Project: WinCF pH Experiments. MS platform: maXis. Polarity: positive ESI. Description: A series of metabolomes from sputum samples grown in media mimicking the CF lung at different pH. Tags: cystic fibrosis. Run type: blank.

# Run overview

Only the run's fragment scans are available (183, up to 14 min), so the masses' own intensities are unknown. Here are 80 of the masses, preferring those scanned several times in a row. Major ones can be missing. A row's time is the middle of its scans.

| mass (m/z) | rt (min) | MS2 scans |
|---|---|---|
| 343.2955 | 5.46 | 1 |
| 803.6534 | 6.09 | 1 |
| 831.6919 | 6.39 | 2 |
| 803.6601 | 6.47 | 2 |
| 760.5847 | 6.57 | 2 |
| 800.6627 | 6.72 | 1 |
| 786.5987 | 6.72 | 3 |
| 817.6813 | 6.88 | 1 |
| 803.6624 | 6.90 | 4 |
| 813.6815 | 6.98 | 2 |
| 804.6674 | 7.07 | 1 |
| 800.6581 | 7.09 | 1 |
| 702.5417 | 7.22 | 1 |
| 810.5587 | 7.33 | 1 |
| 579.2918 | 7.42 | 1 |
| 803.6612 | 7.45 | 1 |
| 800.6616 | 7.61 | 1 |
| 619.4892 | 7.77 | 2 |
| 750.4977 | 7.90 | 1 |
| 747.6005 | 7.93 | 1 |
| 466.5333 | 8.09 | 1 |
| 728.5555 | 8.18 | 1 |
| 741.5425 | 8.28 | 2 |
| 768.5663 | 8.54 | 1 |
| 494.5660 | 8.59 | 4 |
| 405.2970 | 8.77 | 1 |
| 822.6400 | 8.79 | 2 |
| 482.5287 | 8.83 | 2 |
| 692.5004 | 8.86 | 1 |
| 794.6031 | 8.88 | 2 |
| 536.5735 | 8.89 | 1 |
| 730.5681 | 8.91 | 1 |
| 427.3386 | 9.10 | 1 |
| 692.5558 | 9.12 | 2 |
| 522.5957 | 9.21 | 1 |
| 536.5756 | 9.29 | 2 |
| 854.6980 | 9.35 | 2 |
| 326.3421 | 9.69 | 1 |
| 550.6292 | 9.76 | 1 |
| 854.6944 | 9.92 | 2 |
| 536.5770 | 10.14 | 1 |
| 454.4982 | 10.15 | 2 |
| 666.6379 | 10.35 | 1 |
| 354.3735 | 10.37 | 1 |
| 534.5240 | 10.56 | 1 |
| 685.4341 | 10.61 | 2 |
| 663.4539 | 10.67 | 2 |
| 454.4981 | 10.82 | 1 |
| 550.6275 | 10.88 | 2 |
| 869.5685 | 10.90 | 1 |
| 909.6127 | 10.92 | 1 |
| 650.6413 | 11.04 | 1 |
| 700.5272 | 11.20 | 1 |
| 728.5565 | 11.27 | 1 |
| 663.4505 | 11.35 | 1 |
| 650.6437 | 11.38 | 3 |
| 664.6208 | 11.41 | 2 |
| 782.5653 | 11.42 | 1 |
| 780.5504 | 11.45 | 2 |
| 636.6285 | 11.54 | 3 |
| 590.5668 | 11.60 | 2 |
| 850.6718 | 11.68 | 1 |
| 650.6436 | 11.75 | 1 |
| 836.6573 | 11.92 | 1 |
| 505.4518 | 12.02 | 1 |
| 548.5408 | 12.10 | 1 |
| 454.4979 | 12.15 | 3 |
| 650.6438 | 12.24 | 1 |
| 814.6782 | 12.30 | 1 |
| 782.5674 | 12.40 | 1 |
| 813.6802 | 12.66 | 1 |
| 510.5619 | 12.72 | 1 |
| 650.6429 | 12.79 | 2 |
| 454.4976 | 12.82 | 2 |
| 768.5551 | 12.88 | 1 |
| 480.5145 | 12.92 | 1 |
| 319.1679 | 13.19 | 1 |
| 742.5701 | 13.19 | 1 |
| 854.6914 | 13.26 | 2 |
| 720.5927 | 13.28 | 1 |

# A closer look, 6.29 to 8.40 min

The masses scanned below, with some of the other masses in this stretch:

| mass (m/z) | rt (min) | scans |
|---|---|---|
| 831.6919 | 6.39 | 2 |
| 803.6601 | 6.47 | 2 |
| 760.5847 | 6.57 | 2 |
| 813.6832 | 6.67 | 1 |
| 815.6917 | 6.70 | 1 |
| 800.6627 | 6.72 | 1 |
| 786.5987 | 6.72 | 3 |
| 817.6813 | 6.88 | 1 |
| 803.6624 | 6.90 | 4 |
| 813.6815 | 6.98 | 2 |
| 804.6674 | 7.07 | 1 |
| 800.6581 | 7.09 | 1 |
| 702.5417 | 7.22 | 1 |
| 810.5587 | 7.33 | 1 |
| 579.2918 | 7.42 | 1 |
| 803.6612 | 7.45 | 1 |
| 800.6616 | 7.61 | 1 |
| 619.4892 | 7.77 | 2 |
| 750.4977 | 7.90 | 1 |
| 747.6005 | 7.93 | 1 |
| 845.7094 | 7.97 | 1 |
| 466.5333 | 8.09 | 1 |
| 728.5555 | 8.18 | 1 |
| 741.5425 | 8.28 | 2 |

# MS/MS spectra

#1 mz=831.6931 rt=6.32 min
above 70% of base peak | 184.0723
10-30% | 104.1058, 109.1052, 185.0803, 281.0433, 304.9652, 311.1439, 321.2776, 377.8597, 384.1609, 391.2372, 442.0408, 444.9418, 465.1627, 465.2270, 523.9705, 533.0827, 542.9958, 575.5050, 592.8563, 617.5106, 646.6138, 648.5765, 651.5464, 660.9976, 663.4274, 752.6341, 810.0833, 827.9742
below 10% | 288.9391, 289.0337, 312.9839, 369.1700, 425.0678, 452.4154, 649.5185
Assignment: Tentatively the lipid SM 42:0;O4 (C47H97N2O8P, [M+H-H2O]+).

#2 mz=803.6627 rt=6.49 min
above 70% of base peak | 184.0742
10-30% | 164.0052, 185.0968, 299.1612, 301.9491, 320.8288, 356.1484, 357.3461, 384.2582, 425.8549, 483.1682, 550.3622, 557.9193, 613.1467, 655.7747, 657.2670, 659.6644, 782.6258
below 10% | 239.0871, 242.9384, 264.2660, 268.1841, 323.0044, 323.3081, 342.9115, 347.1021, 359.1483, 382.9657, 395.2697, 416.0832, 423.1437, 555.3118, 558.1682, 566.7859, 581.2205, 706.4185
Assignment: Tentative composition C45H92N2O7P+.

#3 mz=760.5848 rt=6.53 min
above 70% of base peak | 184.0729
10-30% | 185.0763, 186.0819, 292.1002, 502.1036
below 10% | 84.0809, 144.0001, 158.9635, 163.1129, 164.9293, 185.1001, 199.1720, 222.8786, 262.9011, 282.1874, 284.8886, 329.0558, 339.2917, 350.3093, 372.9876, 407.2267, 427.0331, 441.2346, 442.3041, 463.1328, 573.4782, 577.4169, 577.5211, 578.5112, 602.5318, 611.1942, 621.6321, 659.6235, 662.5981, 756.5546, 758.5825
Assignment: Lipid: PC 34:1 (C42H82NO8P, [M+H]+).
Peaks: 84.0809 = C5H10N+ | 578.5112 = C36H68NO4+

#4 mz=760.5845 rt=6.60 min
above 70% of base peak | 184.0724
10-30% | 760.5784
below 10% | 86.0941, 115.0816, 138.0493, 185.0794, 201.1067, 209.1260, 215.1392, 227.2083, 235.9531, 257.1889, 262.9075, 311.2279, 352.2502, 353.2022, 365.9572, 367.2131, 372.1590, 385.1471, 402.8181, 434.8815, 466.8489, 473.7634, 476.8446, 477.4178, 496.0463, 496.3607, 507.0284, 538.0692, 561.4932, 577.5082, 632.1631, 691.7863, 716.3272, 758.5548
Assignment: phosphatidylcholine; PC 34:1; C42H82NO8P; [M+H]+.
Peaks: 185.0794 = C9H13O4+ | 257.1889 = C18H25O+ | 352.2502 = C20H34NO4+ | 760.5784 = precursor

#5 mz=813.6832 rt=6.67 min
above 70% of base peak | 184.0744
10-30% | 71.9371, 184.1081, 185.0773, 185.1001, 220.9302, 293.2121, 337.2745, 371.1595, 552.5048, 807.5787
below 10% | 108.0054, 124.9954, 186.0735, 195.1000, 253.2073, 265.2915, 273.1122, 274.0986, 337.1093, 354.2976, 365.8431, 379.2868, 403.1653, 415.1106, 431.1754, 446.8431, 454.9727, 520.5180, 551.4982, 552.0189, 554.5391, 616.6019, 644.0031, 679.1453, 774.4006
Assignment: Level 3: SM 42:2;O2 | C47H93N2O6P | [M+H]+.
Peaks: 195.1000 = C11H15O3+ | 354.2976 = C21H40NO3+ | 616.6019 = C41H78NO2+

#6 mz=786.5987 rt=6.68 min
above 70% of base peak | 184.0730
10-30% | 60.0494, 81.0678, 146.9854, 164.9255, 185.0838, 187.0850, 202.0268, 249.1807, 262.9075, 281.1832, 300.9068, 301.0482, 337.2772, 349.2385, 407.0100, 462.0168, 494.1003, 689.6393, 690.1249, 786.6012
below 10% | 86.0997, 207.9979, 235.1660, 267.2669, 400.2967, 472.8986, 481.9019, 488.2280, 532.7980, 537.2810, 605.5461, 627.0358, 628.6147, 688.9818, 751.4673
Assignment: Tentative composition C44H85NO8P+.

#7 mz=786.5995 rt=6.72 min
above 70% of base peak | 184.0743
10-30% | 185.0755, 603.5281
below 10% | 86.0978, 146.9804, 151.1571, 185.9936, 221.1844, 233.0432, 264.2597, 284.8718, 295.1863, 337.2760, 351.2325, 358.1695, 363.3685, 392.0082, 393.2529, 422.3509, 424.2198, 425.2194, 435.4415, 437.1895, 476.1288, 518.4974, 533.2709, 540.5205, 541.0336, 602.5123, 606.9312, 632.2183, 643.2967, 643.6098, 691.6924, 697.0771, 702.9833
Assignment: Composition C44H85NO8P+; not identified further. Likely class: Glycerophospholipids.
Peaks: 185.9936 = C6H5NO4P+ | 351.2325 = C24H31O2+ | 393.2529 = C23H38O3P+ | 602.5123 = C38H68NO4+

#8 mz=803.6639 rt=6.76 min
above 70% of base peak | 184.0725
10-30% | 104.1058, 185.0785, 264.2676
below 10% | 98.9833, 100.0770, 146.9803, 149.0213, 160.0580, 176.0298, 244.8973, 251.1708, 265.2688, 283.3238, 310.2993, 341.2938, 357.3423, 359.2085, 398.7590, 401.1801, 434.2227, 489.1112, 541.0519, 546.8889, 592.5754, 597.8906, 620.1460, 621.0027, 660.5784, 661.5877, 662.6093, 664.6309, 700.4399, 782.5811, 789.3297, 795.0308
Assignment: Likely the lipid SM 40:1;O3 (C45H91N2O7P, [M+H]+).
Peaks: 98.9833 = H4O4P+ | 104.1058 = C5H14NO+ | 264.2676 = C18H34N+ | 341.2938 = C23H37N2+ | 359.2085 = C17H32N2O4P+ | 661.5877 = C39H82O5P+ | 662.6093 = C42H80NO4+

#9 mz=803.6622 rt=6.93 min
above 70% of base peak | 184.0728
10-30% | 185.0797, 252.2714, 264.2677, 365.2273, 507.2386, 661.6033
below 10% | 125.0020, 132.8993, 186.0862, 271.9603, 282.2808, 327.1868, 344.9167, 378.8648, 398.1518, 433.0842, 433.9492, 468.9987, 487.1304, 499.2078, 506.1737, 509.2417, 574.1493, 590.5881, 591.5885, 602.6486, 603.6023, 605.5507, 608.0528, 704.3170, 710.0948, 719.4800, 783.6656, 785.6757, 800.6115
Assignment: Ion C45H92N2O7P+, likely [M+NH4]+ of C45H88NO7P; structure open.
Peaks: 185.0797 = C9H13O4+ | 264.2677 = C18H34N+ | 590.5881 = C39H76NO2+ | 591.5885 = C43H75+ | 605.5507 = C39H73O4+

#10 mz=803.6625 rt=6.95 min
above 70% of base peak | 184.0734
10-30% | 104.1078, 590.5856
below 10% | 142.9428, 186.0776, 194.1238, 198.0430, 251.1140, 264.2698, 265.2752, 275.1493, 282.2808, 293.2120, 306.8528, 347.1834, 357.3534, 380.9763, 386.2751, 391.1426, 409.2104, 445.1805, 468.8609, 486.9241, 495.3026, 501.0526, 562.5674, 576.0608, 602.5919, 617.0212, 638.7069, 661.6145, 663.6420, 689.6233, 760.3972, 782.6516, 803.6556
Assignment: Tentatively the lipid SM 40:1;O3 (C45H91N2O7P, [M+H]+).
Peaks: 104.1078 = C5H14NO+ | 251.1140 = C9H20N2O4P+ | 264.2698 = C18H34N+ | 357.3534 = C26H45+ | 590.5856 = C39H76NO2+ | 663.6420 = C42H83N2O3+

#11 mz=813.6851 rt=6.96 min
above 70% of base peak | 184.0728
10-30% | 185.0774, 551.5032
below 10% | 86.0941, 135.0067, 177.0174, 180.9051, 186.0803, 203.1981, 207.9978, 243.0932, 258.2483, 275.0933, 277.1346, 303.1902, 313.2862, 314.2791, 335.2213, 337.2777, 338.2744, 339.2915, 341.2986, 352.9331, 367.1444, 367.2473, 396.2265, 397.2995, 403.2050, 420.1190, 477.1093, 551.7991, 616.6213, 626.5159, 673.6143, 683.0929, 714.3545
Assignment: Lipid: SM 42:2;O2 (C47H93N2O6P, [M+H]+). Only the total of carbons and double bonds is known.
Peaks: 313.2862 = C18H37N2O2+

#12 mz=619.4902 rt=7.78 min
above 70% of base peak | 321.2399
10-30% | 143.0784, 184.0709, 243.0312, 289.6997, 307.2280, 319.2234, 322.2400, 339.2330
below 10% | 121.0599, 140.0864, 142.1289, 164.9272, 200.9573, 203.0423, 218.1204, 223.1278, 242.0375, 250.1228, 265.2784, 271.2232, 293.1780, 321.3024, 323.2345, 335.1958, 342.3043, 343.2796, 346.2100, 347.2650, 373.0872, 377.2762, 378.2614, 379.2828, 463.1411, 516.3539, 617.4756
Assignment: Tentative composition C38H67O6+. This scan alone may not settle the call.
Peaks: 307.2280 = C19H31O3+ | 321.2399 = C20H33O3+ | 323.2345 = C23H31O+ | 339.2330 = C23H31O2+ | 379.2828 = C23H39O4+

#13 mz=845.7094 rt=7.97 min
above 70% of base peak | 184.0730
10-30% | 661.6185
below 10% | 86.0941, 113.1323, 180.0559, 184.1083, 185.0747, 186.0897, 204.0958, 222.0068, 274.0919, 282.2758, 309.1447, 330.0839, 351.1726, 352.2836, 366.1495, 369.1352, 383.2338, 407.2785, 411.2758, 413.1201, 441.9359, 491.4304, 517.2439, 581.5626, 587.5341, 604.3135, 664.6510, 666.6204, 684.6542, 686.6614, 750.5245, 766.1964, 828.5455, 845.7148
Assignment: Likely the lipid PC O-40:2 (C48H94NO7P, [M+NH4]+).
Peaks: 113.1323 = C8H17+ | 184.1083 = C6H19NO3P+ | 186.0897 = C5H17NO4P+ | 352.2836 = C21H38NO3+ | 581.5626 = C36H73N2O3+ | 661.6185 = C46H79NO+• | 666.6204 = C45H80NO2+ | 845.7148 = precursor

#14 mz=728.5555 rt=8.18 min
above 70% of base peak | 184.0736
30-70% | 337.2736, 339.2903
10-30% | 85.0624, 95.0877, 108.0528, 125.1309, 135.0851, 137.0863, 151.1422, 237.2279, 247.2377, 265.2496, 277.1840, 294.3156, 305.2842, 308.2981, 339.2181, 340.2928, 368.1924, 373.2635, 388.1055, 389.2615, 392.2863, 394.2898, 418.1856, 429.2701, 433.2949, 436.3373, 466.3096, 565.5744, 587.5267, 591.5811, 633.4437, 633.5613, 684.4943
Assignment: Tentative composition C41H79NO7P+. Likely class: Glycerophospholipids. This scan alone may not settle the call.
Peaks: 277.1840 = C20H23N+• | 294.3156 = C20H40N+ | 305.2842 = C21H37O+ | 337.2736 = C21H37O3+ | 339.2903 = C21H39O3+ | 684.4943 = C38H71NO7P+ loss of C3H8

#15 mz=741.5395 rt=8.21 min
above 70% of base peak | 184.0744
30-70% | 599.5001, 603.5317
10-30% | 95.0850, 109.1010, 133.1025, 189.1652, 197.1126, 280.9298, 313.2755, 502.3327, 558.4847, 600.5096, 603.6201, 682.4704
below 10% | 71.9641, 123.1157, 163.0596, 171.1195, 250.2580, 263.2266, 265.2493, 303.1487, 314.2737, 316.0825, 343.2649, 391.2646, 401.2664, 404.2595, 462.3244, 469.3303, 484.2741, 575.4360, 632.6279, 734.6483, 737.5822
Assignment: Small ions: 109.1010 C8H13+, 95.0850 C7H11+.

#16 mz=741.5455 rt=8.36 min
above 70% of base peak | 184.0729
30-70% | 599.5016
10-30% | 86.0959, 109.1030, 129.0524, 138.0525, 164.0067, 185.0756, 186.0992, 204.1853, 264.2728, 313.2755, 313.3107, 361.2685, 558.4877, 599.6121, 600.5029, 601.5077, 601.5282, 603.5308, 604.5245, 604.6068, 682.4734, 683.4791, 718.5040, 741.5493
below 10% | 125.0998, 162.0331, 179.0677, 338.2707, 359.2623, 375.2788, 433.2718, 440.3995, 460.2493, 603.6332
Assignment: Precursor loses C3H9N to 682.4734. Small ions: 86.0959 C5H12N+.

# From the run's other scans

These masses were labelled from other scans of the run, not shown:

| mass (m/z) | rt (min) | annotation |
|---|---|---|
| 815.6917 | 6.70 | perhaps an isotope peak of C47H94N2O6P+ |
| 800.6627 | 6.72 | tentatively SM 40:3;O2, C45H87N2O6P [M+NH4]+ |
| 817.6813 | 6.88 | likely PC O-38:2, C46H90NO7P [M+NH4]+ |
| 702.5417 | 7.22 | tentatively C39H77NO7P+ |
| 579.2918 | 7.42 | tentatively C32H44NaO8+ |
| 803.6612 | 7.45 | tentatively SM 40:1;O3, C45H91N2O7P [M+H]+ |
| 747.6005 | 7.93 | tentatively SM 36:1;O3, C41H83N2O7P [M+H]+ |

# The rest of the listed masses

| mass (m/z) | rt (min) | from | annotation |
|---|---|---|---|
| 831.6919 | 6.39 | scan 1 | tentatively SM 42:0;O4, C47H97N2O8P [M+H-H2O]+ |
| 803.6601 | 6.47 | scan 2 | tentatively C45H92N2O7P+ |
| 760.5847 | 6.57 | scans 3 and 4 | PC 34:1, C42H82NO8P [M+H]+ |
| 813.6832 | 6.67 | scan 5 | SM 42:2;O2, C47H93N2O6P [M+H]+ |
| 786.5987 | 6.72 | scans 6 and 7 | tentatively C44H85NO8P+ |
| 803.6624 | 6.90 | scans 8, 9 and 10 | likely SM 40:1;O3, C45H91N2O7P [M+H]+ |
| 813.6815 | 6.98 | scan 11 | SM 42:2;O2, C47H93N2O6P [M+H]+ |
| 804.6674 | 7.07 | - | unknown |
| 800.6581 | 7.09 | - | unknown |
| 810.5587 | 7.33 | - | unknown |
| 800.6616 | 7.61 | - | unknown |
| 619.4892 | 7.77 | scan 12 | tentatively C38H67O6+ |
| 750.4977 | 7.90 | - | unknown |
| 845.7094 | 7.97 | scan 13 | likely PC O-40:2, C48H94NO7P [M+NH4]+ |
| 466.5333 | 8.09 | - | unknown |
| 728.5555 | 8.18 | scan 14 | tentatively C41H79NO7P+ |
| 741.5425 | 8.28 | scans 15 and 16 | unknown |